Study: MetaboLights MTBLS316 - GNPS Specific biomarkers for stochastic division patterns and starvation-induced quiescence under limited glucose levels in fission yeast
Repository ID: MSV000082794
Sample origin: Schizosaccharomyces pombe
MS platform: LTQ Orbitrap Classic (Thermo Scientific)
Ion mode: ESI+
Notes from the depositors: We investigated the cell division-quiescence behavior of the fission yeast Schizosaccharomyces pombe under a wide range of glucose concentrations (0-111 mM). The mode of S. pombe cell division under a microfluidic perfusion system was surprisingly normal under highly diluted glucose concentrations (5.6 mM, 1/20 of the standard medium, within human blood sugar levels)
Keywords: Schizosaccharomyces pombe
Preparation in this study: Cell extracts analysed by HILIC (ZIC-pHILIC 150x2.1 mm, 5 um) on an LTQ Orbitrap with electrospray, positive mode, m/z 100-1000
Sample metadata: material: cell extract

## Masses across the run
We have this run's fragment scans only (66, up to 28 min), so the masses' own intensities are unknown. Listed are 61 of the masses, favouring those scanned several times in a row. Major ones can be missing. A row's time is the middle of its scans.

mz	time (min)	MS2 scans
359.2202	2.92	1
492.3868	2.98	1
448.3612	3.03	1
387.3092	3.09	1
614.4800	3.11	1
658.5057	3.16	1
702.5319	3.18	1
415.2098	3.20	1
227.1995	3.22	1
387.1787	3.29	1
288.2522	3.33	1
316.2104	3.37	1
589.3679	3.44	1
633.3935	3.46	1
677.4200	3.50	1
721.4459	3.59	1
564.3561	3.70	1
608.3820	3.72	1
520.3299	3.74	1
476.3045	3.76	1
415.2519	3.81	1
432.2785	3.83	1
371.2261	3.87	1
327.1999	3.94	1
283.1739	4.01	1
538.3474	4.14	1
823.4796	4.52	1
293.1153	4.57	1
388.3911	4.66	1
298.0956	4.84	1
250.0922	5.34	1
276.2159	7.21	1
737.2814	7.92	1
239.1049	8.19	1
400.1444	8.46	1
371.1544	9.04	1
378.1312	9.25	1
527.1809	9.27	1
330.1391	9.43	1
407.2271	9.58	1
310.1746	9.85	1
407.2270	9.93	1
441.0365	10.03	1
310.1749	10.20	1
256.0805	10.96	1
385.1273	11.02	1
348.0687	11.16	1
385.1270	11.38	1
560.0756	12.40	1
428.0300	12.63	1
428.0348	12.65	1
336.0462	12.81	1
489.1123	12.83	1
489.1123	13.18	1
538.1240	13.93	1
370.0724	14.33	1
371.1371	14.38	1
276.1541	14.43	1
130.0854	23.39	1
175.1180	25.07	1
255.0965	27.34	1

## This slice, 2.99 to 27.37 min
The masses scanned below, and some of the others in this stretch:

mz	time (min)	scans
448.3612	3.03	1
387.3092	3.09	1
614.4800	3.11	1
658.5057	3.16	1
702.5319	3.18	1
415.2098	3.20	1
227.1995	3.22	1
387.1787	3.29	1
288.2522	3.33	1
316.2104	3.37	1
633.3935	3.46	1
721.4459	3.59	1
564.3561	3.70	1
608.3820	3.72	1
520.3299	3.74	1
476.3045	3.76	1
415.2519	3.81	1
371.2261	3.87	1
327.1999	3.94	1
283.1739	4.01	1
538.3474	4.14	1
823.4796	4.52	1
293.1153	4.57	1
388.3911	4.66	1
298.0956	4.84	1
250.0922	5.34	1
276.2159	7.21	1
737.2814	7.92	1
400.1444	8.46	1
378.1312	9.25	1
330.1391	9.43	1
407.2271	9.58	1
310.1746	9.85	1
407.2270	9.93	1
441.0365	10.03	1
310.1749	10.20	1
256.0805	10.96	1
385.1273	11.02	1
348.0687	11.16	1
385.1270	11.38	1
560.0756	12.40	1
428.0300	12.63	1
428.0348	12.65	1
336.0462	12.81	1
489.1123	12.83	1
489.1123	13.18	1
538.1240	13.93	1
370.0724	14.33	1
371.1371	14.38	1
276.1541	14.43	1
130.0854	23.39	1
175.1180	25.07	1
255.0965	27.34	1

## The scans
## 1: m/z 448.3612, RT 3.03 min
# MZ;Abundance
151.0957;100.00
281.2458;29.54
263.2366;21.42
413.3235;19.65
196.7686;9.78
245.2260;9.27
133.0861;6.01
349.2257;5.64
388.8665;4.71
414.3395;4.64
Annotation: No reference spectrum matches. Tentative formulas, best first: C24H50NO6+, score 0.42. Neutral losses: H2O + NH3 to 413.3235. Low-mass fragments fit 133.0861 C6H13O3+.

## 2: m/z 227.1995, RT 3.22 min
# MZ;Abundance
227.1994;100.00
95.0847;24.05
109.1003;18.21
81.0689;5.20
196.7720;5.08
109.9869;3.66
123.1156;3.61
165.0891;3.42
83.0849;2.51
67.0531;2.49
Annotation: Composition C14H27O2+; not identified further.
Peak assignments: m/z 67.0531 C5H7+; m/z 81.0689 C6H9+; m/z 83.0849 C6H11+; m/z 95.0847 C7H11+; m/z 109.1003 C8H13+; m/z 123.1156 C9H15+; m/z 227.1994 precursor

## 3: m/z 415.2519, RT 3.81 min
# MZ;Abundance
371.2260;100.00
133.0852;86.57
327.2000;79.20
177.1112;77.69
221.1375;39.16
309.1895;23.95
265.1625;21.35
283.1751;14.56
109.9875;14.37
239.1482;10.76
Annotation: Formula C18H38O10, ion [M+H]+. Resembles Nonaethylene glycol (OCCOCCOCCOCCOCCOCCOCCOCCOCCO) but not peak for peak; possibly an isomer. Belongs to Organic oxygen compounds > Organooxygen compounds.
Peak assignments: m/z 133.0852 C6H13O3+; m/z 177.1112 C8H17O4+; m/z 221.1375 C10H21O5+; m/z 239.1482 C10H23O6+; m/z 265.1625 C12H25O6+; m/z 283.1751 C12H27O7+; m/z 309.1895 C14H29O7+; m/z 327.2000 C14H31O8+ loss of C4H8O2; m/z 371.2260 C16H35O9+ loss of C2H4O

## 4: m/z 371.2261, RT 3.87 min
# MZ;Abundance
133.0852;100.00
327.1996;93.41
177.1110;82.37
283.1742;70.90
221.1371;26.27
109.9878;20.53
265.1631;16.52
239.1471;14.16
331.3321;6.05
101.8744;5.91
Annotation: Composition C16H35O9+; not identified further. Likely class: Organooxygen compounds.
Peak assignments: m/z 133.0852 C6H13O3+; m/z 177.1110 C8H17O4+; m/z 221.1371 C10H21O5+; m/z 239.1471 C10H23O6+; m/z 265.1631 C12H25O6+; m/z 283.1742 C12H27O7+ loss of C4H8O2; m/z 327.1996 C14H31O8+ loss of C2H4O

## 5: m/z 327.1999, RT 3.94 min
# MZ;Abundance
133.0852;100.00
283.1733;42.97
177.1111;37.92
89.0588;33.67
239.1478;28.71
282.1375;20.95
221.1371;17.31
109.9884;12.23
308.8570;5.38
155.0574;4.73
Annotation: Best structure, with high confidence: heptaethylene glycol, OCCOCCOCCOCCOCCOCCOCCO (C14H30O8, [M+H]+). Likely class: Organooxygen compounds.
Peak assignments: m/z 89.0588 C4H9O2+ (piece *CCOCCO); m/z 133.0852 C6H13O3+ (piece *CCOCCOCCO); m/z 177.1111 C8H17O4+ (piece *CCOCCOCCOCCO); m/z 221.1371 C10H21O5+ (piece *CCOCCOCCOCCOCCO); m/z 239.1478 C10H23O6+ (piece *OCCOCCOCCOCCOCCO); m/z 283.1733 C12H27O7+ loss of C2H4O
Possible structures for C14H30O8 [M+H]+ (probability): heptaethylene glycol, OCCOCCOCCOCCOCCOCCOCCO: 0.92; none of these: 0.08

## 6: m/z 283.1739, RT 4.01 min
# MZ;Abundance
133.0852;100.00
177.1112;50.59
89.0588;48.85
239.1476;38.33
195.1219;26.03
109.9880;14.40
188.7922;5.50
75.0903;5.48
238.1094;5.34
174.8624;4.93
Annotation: C12H26O7, [M+H]+: Hexaethylene glycol or an isomer (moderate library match). OCCOCCOCCOCCOCCOCCO. Class: Organic oxygen compounds / Organooxygen compounds.
Peak assignments: m/z 89.0588 C4H9O2+; m/z 133.0852 C6H13O3+; m/z 177.1112 C8H17O4+; m/z 195.1219 C8H19O5+ loss of C4H8O2; m/z 239.1476 C10H23O6+ loss of C2H4O

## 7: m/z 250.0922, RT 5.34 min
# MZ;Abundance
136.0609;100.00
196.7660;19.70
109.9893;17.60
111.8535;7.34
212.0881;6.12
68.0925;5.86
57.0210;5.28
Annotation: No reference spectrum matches. Tentative formulas, best first: C9H16NO7+, score 0.15.

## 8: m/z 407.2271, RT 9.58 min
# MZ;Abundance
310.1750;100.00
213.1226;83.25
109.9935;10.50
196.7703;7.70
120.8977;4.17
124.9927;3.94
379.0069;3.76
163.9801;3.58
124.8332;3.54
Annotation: C20H31N4O5+; most likely C20H30N4O5 as [M+H]+. No structure assigned.
Peak assignments: m/z 213.1226 C10H17N2O3+; m/z 310.1750 C15H24N3O4+ loss of C5H7NO
Possible structures for C20H30N4O5 [M+H]+ (probability): O=C(O)C1CCCN1C(=O)C1CCCN1C(=O)C1CCCN1C(=O)C1CCCN1 (in silico): 0.18; O=C(OC(=O)C1CCCN1C(=O)C1CCCN1)C1CCCN1C(=O)C1CCCN1: 0.05; none of these: 0.77

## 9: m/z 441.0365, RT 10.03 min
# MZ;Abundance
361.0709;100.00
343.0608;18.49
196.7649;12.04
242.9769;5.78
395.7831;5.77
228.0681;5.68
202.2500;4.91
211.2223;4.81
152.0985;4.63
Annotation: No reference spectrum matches. No formula scored well. Neutral losses: HPO3 to 361.0709, H3PO4 to 343.0608.

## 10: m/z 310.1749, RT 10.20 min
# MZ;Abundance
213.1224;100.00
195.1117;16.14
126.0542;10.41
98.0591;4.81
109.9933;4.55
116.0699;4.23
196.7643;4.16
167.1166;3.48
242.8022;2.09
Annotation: [M+H]+ of C15H23N3O4; a weak lead is Pro-Pro-Pro, O=C(O)C1CCCN1C(=O)C1CCCN1C(=O)C1CCCN1 or something close to it.
Peak assignments: m/z 98.0591 C5H8NO+; m/z 116.0699 C5H10NO2+; m/z 126.0542 C6H8NO2+; m/z 195.1117 C10H15N2O2+; m/z 213.1224 C10H17N2O3+ loss of C5H7NO

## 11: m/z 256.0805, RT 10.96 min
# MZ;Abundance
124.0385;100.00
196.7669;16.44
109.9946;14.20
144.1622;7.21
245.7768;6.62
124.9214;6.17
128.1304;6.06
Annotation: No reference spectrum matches. Tentative formulas, best first: C11H14NO6+, score 0.25. Neutral losses: C5H8O4 to 124.0385.

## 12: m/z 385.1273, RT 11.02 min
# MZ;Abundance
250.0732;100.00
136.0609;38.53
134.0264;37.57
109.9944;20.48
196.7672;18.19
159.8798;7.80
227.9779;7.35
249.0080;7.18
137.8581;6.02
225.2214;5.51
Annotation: Likely S-adenosylhomocysteine, Nc1ncnc2c1ncn2C1OC(CSCCC(N)C(=O)O)C(O)C1O (C14H20N6O5S, [M+H]+). Likely class: 5'-deoxyribonucleosides.
Peak assignments: m/z 134.0264 C4H8NO2S+ (piece *SCCC(N)C(=O)O)
Possible structures for C14H20N6O5S [M+H]+ (probability): S-adenosylhomocysteine, Nc1ncnc2c1ncn2C1OC(CSCCC(N)C(=O)O)C(O)C1O: 0.75; none of these: 0.25

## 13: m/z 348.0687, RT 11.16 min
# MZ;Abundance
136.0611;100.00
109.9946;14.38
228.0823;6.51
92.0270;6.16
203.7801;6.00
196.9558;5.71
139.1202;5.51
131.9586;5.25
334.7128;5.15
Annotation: C10H15N5O7P+; most likely C10H14N5O7P as [M+H]+. No structure assigned.
Peak assignments: m/z 136.0611 C5H6N5+

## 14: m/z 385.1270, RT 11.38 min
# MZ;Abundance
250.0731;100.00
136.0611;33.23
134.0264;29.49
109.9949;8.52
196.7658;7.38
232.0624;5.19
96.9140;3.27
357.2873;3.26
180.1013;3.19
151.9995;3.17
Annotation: Likely S-adenosylhomocysteine, Nc1ncnc2c1ncn2C1OC(CSCCC(N)C(=O)O)C(O)C1O (C14H20N6O5S, [M+H]+). Likely class: 5'-deoxyribonucleosides.
Peak assignments: m/z 134.0264 C4H8NO2S+ (piece *SCCC(N)C(=O)O); m/z 136.0611 C5H6N5+ protonated adenine
Possible structures for C14H20N6O5S [M+H]+ (probability): S-adenosylhomocysteine, Nc1ncnc2c1ncn2C1OC(CSCCC(N)C(=O)O)C(O)C1O: 0.76; none of these: 0.24

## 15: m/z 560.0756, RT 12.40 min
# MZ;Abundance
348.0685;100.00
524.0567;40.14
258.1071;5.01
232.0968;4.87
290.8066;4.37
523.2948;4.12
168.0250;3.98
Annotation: [M+H]+ of C15H23N5O14P2; best candidate, uncertain: 1-(5-phospho-ribosyl)-5'-AMP, N=c1c2ncn(C3OC(COP(=O)(O)O)C(O)C3O)c2ncn1C1OC(COP(=O)(O)O)C(O)C1O. Likely class: Purine nucleotides.
Peak assignments: m/z 258.1071 C10H16N3O5+; m/z 524.0567 C15H20N5O12P2+ loss of 2 H2O
Possible structures for C15H23N5O14P2 [M+H]+ (probability): 1-(5-phospho-ribosyl)-5'-AMP, N=c1c2ncn(C3OC(COP(=O)(O)O)C(O)C3O)c2ncn1C1OC(COP(=O)(O)O)C(O)C1O: 0.60; none of these: 0.40

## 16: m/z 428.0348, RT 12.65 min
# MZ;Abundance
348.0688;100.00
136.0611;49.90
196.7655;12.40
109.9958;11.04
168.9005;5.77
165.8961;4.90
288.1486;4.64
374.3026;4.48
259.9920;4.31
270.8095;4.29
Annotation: [M+H]+ of C10H15N5O10P2; probably Adenosine 5'-diphosphate, Nc1ncnc2c1ncn2C1OC(COP(=O)(O)OP(=O)(O)O)C(O)C1O or a near isomer. Likely class: Purine nucleotides.
Peak assignments: m/z 136.0611 C5H6N5+; m/z 348.0688 C10H15N5O7P+ loss of HPO3
Possible structures for C10H15N5O10P2 [M+H]+ (probability): Adenosine 5'-diphosphate, Nc1ncnc2c1ncn2C1OC(COP(=O)(O)OP(=O)(O)O)C(O)C1O: 0.20; Adenosine 3',5'-diphosphate, Nc1ncnc2c1ncn2C1OC(COP(=O)(O)O)C(OP(=O)(O)O)C1O: 0.04; Nc1ncnc2c1ncn2C1OC(CO)C(O)C1OP(=O)(O)OP(=O)(O)O: 0.03; none of these: 0.73

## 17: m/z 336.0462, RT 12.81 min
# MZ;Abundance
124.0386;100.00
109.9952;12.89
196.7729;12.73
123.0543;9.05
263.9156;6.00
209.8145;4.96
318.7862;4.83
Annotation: [M+H]+ of C11H14NO9P; best candidate, uncertain: nicotinate mononucleotide, O=C([O-])c1ccc[n+](C2OC(COP(=O)(O)O)C(O)C2O)c1.
Peak assignments: m/z 124.0386 C6H6NO2+
Possible structures for C11H14NO9P [M+H]+ (probability): nicotinate mononucleotide, O=C([O-])c1ccc[n+](C2OC(COP(=O)(O)O)C(O)C2O)c1: 0.59; none of these: 0.41

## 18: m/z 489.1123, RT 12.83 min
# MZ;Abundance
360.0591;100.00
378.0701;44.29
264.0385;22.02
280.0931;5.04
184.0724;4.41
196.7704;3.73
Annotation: C14H26N4O11P2, seen as [M+H]+. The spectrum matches Citicoline, C[N+](C)(C)CCOP(=O)(O)OP(=O)([O-])OCC1OC(n2ccc(=N)nc2O)C(O)C1O (MSI level 2). Class: Pyrimidine nucleotides.
Peak assignments: m/z 184.0724 C5H15NO4P+ phosphocholine head group

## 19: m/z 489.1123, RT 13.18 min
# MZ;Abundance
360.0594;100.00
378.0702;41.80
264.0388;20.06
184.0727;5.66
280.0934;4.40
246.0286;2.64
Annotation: Level 2: Citicoline | C14H26N4O11P2 | [M+H]+ | C[N+](C)(C)CCOP(=O)(O)OP(=O)([O-])OCC1OC(n2ccc(=N)nc2O)C(O)C1O. Belongs to Pyrimidine nucleotides.
Peak assignments: m/z 184.0727 C5H15NO4P+ phosphocholine head group

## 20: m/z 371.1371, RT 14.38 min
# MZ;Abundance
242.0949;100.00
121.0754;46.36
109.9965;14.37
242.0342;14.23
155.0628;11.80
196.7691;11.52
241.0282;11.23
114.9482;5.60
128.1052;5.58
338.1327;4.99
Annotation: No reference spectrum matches. No formula scored well. Neutral losses: C5H7NO3 to 242.0949. Low-mass fragments fit 121.0754 C7H9N2+.

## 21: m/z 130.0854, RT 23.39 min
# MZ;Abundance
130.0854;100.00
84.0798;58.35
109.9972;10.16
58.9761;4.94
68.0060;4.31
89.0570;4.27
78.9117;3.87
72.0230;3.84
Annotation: C6H12NO2+; most likely C6H11NO2 as [M+H]+. No structure assigned. Likely class: Carboxylic acids and derivatives.
Peak assignments: m/z 84.0798 C5H10N+ loss of CH2O2; m/z 130.0854 precursor

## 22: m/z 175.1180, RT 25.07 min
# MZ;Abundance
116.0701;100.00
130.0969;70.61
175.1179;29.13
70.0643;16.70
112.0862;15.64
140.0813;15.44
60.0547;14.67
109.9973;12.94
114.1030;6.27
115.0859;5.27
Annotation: [M+H]+ of C6H14N4O2; best candidate, uncertain: Arginine, NC(N)=NCCCC(N)C(=O)O. Likely class: Carboxylic acids and derivatives.
Peak assignments: m/z 70.0643 C4H8N+; m/z 112.0862 C5H10N3+ loss of CH5NO2; m/z 114.1030 C5H12N3+ loss of CH3NO2; m/z 115.0859 C5H11N2O+ loss of CH4N2O; m/z 116.0701 C5H10NO2+ loss of CH5N3; m/z 130.0969 C5H12N3O+ loss of CH3NO; m/z 140.0813 C6H10N3O+ loss of H2O + NH3; m/z 175.1179 precursor
Possible structures for C6H14N4O2 [M+H]+ (probability): Arginine, NC(N)=NCCCC(N)C(=O)O: 0.58; [1-amino-4-(diaminomethylideneamino)butyl] formate, NC(N)=NCCCC(N)OC=O: 0.04; 3-amino-5-(diaminomethylideneamino)pentanoic acid, N=C(N)NCCC(N)CC(=O)O: 0.03; none of these: 0.35

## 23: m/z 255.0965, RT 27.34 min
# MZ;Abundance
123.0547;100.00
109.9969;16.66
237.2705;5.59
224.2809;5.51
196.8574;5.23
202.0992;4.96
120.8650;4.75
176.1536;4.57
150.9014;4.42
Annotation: Composition C11H15N2O5+; not identified further. A better scan would help confirm this.
Peak assignments: m/z 123.0547 C6H7N2O+

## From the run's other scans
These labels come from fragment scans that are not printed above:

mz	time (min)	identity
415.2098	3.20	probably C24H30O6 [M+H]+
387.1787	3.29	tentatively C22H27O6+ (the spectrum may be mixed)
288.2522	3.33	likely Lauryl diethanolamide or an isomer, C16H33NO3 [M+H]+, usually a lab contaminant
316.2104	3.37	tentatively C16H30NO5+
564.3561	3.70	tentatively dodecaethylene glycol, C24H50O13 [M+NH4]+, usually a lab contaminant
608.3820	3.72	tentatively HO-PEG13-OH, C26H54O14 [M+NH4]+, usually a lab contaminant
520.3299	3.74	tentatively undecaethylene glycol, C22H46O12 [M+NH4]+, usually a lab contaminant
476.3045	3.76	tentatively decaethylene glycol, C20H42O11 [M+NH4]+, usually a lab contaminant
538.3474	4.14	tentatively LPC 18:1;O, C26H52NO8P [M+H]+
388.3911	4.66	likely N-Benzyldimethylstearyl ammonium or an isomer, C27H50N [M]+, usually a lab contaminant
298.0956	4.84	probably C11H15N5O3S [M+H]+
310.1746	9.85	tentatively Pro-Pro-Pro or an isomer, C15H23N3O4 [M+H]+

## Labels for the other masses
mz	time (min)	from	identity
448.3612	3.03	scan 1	unassigned
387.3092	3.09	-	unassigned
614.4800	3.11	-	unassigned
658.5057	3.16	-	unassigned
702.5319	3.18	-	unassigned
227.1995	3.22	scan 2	C14H27O2+
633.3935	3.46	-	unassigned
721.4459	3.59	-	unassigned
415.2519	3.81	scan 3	tentatively Nonaethylene glycol or an isomer, C18H38O10 [M+H]+, usually a lab contaminant
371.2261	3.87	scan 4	C16H35O9+
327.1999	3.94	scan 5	heptaethylene glycol, C14H30O8 [M+H]+, usually a lab contaminant
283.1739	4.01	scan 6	tentatively Hexaethylene glycol or an isomer, C12H26O7 [M+H]+, usually a lab contaminant
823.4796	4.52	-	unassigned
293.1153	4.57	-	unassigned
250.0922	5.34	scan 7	unassigned
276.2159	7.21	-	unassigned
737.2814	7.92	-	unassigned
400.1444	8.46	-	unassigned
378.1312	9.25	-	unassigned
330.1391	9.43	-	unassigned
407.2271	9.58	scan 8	probably C20H30N4O5 [M+H]+
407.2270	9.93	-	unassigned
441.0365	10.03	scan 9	unassigned
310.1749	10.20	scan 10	tentatively Pro-Pro-Pro or an isomer, C15H23N3O4 [M+H]+
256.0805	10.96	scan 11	unassigned
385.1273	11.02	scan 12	likely S-adenosylhomocysteine, C14H20N6O5S [M+H]+
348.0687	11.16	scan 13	probably C10H14N5O7P [M+H]+
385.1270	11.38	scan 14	likely S-adenosylhomocysteine, C14H20N6O5S [M+H]+
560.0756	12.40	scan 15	tentatively 1-(5-phospho-ribosyl)-5'-AMP, C15H23N5O14P2 [M+H]+
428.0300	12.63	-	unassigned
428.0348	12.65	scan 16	likely Adenosine 5'-diphosphate or an isomer, C10H15N5O10P2 [M+H]+
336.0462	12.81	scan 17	tentatively nicotinate mononucleotide, C11H14NO9P [M+H]+
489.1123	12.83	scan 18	putatively Citicoline, C14H26N4O11P2 [M+H]+
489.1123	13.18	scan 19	putatively Citicoline, C14H26N4O11P2 [M+H]+
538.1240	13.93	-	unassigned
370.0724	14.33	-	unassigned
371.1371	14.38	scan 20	unassigned
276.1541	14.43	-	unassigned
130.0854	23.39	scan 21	probably C6H11NO2 [M+H]+
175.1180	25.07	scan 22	tentatively Arginine, C6H14N4O2 [M+H]+
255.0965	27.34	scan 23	probably C11H15N2O5+